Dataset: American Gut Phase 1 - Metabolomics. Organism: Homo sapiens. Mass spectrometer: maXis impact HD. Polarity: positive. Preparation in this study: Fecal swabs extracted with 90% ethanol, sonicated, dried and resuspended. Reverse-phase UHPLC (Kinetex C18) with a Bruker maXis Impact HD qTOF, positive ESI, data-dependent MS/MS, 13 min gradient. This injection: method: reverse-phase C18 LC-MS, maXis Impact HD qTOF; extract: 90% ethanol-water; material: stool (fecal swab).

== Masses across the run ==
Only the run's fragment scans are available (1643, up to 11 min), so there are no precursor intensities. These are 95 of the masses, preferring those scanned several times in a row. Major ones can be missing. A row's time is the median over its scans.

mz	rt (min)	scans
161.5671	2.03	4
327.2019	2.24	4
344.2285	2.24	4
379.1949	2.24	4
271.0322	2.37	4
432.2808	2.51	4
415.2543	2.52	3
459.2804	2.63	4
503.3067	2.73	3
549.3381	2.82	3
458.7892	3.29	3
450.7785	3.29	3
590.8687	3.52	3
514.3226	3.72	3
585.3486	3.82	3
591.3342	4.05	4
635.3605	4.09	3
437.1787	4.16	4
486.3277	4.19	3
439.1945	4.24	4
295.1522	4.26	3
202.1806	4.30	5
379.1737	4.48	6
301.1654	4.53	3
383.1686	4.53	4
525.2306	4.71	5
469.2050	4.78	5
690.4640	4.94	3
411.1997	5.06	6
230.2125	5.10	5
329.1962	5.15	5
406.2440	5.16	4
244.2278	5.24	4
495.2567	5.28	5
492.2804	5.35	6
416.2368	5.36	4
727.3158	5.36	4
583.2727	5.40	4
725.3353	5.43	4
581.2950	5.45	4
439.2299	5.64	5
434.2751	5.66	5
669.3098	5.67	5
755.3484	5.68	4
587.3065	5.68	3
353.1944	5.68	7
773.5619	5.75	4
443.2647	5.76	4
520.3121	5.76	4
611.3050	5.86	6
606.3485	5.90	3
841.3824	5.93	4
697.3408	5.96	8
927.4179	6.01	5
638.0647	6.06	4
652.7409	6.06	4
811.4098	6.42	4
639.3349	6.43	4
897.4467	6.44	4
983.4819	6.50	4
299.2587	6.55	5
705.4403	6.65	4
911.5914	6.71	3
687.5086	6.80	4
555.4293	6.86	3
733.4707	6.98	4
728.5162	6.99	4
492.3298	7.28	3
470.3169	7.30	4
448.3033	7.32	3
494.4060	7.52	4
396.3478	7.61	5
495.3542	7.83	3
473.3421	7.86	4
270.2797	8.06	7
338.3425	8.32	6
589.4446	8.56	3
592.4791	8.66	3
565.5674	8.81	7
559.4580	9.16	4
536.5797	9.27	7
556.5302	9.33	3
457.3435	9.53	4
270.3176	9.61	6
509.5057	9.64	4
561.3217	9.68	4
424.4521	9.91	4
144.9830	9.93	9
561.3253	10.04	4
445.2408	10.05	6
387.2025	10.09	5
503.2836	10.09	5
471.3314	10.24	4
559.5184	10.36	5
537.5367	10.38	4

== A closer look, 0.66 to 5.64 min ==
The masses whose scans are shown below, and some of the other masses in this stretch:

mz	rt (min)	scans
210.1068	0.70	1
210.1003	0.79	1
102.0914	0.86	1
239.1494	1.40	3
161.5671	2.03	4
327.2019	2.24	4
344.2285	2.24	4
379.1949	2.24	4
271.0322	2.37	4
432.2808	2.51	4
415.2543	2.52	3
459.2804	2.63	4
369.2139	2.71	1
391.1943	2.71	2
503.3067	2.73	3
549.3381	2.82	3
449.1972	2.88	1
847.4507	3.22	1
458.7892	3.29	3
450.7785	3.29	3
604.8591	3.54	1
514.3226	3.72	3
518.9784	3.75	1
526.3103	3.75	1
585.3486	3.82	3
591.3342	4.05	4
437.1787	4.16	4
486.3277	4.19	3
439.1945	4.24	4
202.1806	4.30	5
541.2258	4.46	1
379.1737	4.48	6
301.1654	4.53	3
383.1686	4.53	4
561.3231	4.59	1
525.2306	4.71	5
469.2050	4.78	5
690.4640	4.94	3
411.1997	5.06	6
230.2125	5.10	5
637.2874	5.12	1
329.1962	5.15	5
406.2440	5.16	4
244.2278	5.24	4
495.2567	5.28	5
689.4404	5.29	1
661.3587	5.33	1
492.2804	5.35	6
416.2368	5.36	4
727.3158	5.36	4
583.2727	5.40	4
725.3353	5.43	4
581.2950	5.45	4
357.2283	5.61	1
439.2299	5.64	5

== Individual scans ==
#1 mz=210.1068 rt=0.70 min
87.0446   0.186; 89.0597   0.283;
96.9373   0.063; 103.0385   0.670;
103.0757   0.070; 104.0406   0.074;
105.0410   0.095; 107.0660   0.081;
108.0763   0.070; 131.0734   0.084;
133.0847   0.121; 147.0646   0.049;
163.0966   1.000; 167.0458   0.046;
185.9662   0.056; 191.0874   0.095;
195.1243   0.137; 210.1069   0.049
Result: Small ions: 103.0385 C4H7O3+. Formula: undetermined. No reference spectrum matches.

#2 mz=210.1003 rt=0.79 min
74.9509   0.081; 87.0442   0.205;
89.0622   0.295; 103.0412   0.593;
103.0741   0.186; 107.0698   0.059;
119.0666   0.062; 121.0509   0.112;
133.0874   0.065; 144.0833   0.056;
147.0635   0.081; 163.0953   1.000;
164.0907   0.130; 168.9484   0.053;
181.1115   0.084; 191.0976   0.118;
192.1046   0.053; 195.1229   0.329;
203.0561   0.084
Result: Small ions: 87.0442 C4H7O2+. Formula: undetermined. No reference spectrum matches.

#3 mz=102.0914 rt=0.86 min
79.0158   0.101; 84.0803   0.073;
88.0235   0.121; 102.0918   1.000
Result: The ion is C5H12NO+. This scan alone may not settle the call.

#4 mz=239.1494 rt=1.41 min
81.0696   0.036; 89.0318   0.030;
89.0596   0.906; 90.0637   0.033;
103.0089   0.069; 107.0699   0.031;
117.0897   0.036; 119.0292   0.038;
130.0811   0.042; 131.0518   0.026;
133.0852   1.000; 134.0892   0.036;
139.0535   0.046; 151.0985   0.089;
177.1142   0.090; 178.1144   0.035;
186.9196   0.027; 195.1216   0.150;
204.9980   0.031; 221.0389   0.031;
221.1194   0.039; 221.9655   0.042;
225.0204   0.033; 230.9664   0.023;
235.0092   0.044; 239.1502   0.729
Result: [M+H]+ of C10H22O6; a weak lead is pentaethylene glycol, OCCOCCOCCOCCOCCO or something close to it. This scan alone may not settle the call.
Ranked candidates for C10H22O6 [M+H]+:
pentaethylene glycol, OCCOCCOCCOCCOCCO: 0.35
not listed: 0.65
Fragment ions:
89.0596 C4H9O2+
195.1216 C8H19O5+ (loss of C2H4O)
239.1502 C10H23O6+ precursor

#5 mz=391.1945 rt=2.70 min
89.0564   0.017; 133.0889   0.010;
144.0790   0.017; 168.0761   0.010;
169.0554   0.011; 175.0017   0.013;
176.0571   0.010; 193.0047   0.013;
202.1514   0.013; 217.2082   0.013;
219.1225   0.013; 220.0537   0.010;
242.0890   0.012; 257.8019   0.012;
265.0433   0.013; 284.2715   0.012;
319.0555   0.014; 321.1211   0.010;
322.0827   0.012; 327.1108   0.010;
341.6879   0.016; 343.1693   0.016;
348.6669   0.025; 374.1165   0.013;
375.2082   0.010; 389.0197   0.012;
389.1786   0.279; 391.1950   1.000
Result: Best ion formula, uncertain: C16H32NaO9+. Another ion of the same compound would help confirm this.

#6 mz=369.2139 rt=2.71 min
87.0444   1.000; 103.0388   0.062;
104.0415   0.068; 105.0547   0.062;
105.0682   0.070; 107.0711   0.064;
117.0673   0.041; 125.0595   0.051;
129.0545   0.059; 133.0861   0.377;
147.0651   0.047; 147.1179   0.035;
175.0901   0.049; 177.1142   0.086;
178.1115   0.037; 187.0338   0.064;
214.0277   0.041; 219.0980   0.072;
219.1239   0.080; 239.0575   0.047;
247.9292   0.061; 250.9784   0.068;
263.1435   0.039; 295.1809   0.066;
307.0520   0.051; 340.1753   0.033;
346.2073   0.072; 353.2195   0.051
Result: Small ions: 107.0711 C4H11O3+, 105.0547 C4H9O3+, 103.0388 C4H7O3+, 87.0444 C4H7O2+. Formula: undetermined. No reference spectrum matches.

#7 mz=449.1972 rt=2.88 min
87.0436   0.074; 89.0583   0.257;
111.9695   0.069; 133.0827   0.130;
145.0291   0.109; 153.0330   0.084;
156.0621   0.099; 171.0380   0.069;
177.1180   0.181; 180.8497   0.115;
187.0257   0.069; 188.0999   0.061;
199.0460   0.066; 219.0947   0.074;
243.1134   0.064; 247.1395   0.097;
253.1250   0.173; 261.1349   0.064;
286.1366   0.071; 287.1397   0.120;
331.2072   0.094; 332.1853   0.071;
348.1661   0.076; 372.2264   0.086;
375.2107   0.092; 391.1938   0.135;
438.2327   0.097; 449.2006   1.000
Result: Small ions: 87.0436 C4H7O2+. Formula: undetermined. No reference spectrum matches.

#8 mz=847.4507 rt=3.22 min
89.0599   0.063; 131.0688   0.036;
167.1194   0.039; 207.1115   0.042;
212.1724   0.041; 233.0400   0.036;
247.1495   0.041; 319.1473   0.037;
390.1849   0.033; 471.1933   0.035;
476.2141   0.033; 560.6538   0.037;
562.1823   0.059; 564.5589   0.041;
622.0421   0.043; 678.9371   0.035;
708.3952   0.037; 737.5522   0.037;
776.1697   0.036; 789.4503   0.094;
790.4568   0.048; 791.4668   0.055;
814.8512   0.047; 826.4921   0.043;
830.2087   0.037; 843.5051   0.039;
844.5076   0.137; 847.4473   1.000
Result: Best ion formula, uncertain: C36H72NaO20+. Another ion of the same compound would help confirm this.

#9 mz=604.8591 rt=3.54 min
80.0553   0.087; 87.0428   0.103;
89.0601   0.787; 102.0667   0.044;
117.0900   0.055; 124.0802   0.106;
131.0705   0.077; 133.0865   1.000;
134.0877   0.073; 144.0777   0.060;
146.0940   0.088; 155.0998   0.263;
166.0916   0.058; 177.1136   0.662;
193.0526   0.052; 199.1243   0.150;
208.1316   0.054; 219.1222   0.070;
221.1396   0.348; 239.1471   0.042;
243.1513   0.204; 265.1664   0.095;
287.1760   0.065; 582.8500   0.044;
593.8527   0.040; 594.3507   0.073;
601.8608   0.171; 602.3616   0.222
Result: Small ions: 131.0705 C6H11O3+, 89.0601 C4H9O2+. Commonly read as 89.0601 (polyethylene glycol unit), though other structures fit. Formula: undetermined. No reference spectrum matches.

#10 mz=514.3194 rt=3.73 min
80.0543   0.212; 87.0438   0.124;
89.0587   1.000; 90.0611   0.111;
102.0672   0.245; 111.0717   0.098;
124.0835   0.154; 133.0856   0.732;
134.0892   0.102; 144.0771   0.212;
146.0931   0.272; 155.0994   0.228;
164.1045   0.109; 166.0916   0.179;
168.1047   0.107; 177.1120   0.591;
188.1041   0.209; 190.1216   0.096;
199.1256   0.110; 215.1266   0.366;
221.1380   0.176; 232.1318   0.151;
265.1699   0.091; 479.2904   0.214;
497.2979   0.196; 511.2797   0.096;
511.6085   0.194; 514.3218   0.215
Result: Likely formula C23H44O11 ([M+NH4]+, ion C23H48NO11+).
Ranked candidates for C23H44O11 [M+NH4]+:
O=C(O)CCCCCCCC(=O)OCCOCCOCCOCCOCCOCCOCCO (in silico): 0.18
not listed: 0.82
Fragment ions:
87.0438 C4H7O2+
89.0587 C4H9O2+
177.1120 C8H17O4+
190.1216 C12H16NO+
215.1266 C11H19O4+
221.1380 C10H21O5+
232.1318 C14H18NO2+
514.3218 C23H48NO11+ precursor

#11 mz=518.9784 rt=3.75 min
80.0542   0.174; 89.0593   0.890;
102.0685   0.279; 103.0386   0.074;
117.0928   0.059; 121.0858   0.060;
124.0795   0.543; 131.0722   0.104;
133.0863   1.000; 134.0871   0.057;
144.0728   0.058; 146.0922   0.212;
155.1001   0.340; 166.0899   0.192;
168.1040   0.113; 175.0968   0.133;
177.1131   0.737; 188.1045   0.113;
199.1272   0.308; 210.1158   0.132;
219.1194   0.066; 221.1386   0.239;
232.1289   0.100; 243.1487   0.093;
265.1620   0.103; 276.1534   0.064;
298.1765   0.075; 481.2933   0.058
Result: Small ions: 121.0858 C5H13O3+, 103.0386 C4H7O3+, 89.0593 C4H9O2+. Commonly read as 89.0593 (polyethylene glycol unit), though other structures fit. Formula: undetermined. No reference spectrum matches.

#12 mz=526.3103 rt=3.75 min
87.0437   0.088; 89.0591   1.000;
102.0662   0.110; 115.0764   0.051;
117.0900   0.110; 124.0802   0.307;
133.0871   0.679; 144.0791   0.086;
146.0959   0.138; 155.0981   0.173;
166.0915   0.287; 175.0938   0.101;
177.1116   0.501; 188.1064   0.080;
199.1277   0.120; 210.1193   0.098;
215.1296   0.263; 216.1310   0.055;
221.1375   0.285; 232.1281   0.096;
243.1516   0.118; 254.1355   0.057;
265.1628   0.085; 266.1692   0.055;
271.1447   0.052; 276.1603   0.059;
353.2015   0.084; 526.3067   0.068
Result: Small ions: 146.0959 C10H12N+, 89.0591 C4H9O2+, 87.0437 C4H7O2+. Commonly read as 89.0591 (polyethylene glycol unit), though other structures fit. Formula: undetermined. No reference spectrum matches.

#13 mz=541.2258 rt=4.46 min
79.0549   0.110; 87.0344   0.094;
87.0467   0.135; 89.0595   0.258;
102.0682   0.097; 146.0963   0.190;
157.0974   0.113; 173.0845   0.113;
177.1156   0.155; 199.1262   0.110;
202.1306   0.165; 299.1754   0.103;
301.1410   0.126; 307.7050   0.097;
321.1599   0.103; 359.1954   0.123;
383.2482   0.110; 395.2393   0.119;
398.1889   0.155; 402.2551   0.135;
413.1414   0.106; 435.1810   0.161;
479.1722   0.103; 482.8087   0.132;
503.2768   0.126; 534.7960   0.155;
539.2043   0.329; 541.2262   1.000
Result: Small ions: 146.0963 C10H12N+, 89.0595 C4H9O2+, 79.0549 C6H7+. Commonly read as 89.0595 (polyethylene glycol unit), though other structures fit. Formula: undetermined. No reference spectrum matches.

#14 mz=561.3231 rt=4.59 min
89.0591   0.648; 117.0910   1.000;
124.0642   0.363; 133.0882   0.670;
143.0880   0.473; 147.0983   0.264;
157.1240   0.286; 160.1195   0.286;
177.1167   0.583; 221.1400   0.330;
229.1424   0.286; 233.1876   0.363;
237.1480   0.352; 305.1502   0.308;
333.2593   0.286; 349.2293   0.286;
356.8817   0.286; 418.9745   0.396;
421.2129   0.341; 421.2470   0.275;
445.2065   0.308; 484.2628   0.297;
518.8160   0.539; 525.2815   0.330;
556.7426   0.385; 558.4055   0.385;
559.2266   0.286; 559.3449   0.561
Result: Small ions: 117.0910 C6H13O2+, 89.0591 C4H9O2+. Commonly read as 89.0591 (polyethylene glycol unit), though other structures fit. Formula: undetermined. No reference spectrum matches.

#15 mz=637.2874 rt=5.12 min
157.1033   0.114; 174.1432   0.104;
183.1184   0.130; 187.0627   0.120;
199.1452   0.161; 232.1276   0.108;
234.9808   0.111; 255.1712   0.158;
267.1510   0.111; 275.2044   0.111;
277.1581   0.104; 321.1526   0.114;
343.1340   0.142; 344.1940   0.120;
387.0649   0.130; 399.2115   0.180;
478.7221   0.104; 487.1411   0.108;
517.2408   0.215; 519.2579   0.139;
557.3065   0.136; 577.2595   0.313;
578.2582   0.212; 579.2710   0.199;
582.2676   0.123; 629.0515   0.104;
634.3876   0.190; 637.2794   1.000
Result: Best ion formula, uncertain: C30H46NaO13+. This scan alone may not settle the call.

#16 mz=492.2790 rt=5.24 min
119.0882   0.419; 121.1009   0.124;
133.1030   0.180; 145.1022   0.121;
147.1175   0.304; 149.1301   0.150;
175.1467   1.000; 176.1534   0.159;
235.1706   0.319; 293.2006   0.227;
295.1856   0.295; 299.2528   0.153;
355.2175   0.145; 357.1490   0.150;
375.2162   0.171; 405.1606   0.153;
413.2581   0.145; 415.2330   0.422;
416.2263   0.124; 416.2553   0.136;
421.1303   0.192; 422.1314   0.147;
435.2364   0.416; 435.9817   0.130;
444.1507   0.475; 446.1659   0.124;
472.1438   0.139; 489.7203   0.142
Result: Best ion formula, uncertain: C30H36F2N3O+. This scan alone may not settle the call.

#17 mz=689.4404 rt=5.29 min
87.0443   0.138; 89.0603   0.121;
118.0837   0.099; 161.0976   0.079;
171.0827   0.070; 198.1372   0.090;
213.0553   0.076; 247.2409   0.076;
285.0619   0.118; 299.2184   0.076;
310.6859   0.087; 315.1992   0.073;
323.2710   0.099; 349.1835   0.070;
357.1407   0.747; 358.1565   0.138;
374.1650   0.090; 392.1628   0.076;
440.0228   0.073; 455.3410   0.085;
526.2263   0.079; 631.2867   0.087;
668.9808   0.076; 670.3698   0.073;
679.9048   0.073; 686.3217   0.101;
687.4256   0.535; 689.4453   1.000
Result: Small ions: 89.0603 C4H9O2+, 87.0443 C4H7O2+. Commonly read as 89.0603 (polyethylene glycol unit), though other structures fit. Formula: undetermined. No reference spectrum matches.

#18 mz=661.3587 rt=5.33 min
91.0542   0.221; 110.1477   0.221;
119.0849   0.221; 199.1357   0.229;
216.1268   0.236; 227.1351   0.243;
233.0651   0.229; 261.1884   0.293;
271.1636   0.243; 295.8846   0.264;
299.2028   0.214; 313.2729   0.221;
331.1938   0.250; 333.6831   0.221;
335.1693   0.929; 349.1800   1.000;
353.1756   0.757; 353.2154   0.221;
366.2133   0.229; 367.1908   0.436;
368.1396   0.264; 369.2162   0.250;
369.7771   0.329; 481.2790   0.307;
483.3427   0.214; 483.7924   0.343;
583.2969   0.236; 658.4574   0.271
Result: Small ions: 119.0849 C9H11+, 91.0542 C7H7+. Commonly read as 91.0542 (benzyl or tropylium), though other structures fit. Formula: undetermined. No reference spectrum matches.

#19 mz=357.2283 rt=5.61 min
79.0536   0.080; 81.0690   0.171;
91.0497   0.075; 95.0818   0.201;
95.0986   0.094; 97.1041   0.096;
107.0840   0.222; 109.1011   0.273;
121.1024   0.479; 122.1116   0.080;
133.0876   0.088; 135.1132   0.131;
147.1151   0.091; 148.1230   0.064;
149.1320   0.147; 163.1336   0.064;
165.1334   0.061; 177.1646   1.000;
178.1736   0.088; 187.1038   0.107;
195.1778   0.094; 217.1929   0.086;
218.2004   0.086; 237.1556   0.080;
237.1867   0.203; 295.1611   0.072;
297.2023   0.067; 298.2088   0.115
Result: Best ion formula, uncertain: C19H33O6+. This scan alone may not settle the call.

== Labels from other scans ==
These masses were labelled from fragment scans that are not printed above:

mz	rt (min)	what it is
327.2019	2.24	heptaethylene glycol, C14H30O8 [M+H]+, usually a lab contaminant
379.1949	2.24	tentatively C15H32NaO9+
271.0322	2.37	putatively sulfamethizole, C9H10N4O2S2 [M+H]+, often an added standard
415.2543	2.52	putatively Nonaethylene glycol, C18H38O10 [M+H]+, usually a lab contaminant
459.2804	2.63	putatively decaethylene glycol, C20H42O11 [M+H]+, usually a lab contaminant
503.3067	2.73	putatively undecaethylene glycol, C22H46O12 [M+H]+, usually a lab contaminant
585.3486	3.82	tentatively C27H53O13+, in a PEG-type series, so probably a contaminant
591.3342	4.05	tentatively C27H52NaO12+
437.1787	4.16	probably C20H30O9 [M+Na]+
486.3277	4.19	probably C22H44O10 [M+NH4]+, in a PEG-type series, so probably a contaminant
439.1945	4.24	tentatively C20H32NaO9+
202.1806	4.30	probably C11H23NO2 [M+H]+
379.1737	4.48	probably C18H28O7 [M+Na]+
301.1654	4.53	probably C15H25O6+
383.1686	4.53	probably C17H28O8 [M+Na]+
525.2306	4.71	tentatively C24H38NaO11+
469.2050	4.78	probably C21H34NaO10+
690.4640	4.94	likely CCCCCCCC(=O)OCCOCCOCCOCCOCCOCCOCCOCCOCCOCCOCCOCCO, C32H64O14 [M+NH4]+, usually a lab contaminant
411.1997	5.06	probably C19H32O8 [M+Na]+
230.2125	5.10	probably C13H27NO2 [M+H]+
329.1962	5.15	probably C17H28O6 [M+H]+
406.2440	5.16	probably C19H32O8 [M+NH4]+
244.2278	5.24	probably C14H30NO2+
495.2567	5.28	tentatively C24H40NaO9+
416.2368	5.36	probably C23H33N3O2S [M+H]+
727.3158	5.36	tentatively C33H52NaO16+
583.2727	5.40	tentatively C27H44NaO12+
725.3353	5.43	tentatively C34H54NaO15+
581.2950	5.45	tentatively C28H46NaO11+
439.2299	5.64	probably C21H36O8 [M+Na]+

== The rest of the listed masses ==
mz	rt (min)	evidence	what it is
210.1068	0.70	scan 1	no label
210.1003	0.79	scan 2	no label
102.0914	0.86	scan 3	probably C5H12NO+
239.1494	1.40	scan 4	tentatively pentaethylene glycol or an isomer, C10H22O6 [M+H]+, usually a lab contaminant
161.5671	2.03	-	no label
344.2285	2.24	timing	probably [M+NH4]+ of the molecule that gives 327.2019 (heptaethylene glycol), usually a lab contaminant
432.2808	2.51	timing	probably [M+NH4]+ of the molecule that gives 415.2543 (putatively Nonaethylene glycol), usually a lab contaminant
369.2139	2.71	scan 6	no label
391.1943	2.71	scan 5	tentatively C16H32NaO9+
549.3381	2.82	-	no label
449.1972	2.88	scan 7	no label
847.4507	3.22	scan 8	tentatively C36H72NaO20+
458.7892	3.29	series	probably an ethoxylated polymer, in a series 44.026 Da apart in neutral mass
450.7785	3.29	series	probably an ethoxylated polymer, in a series 44.026 Da apart in neutral mass
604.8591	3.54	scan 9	no label
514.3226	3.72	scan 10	probably C23H44O11 [M+NH4]+
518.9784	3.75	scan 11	no label
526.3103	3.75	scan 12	no label
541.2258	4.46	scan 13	no label
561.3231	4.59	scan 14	no label
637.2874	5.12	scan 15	tentatively C30H46NaO13+
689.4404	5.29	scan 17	no label
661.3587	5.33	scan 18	no label
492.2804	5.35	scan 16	tentatively C30H36F2N3O+
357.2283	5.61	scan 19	tentatively C19H33O6+

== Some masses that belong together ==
- At 2.24 min, 2 masses probably come from one molecule, heptaethylene glycol (C14H30O8), usually a lab contaminant: 327.2019 [M+H]+ and 344.2285 [M+NH4]+.
- At 2.52 min, 2 masses probably come from one molecule, putatively Nonaethylene glycol (C18H38O10), usually a lab contaminant: 415.2543 [M+H]+ and 432.2808 [M+NH4]+.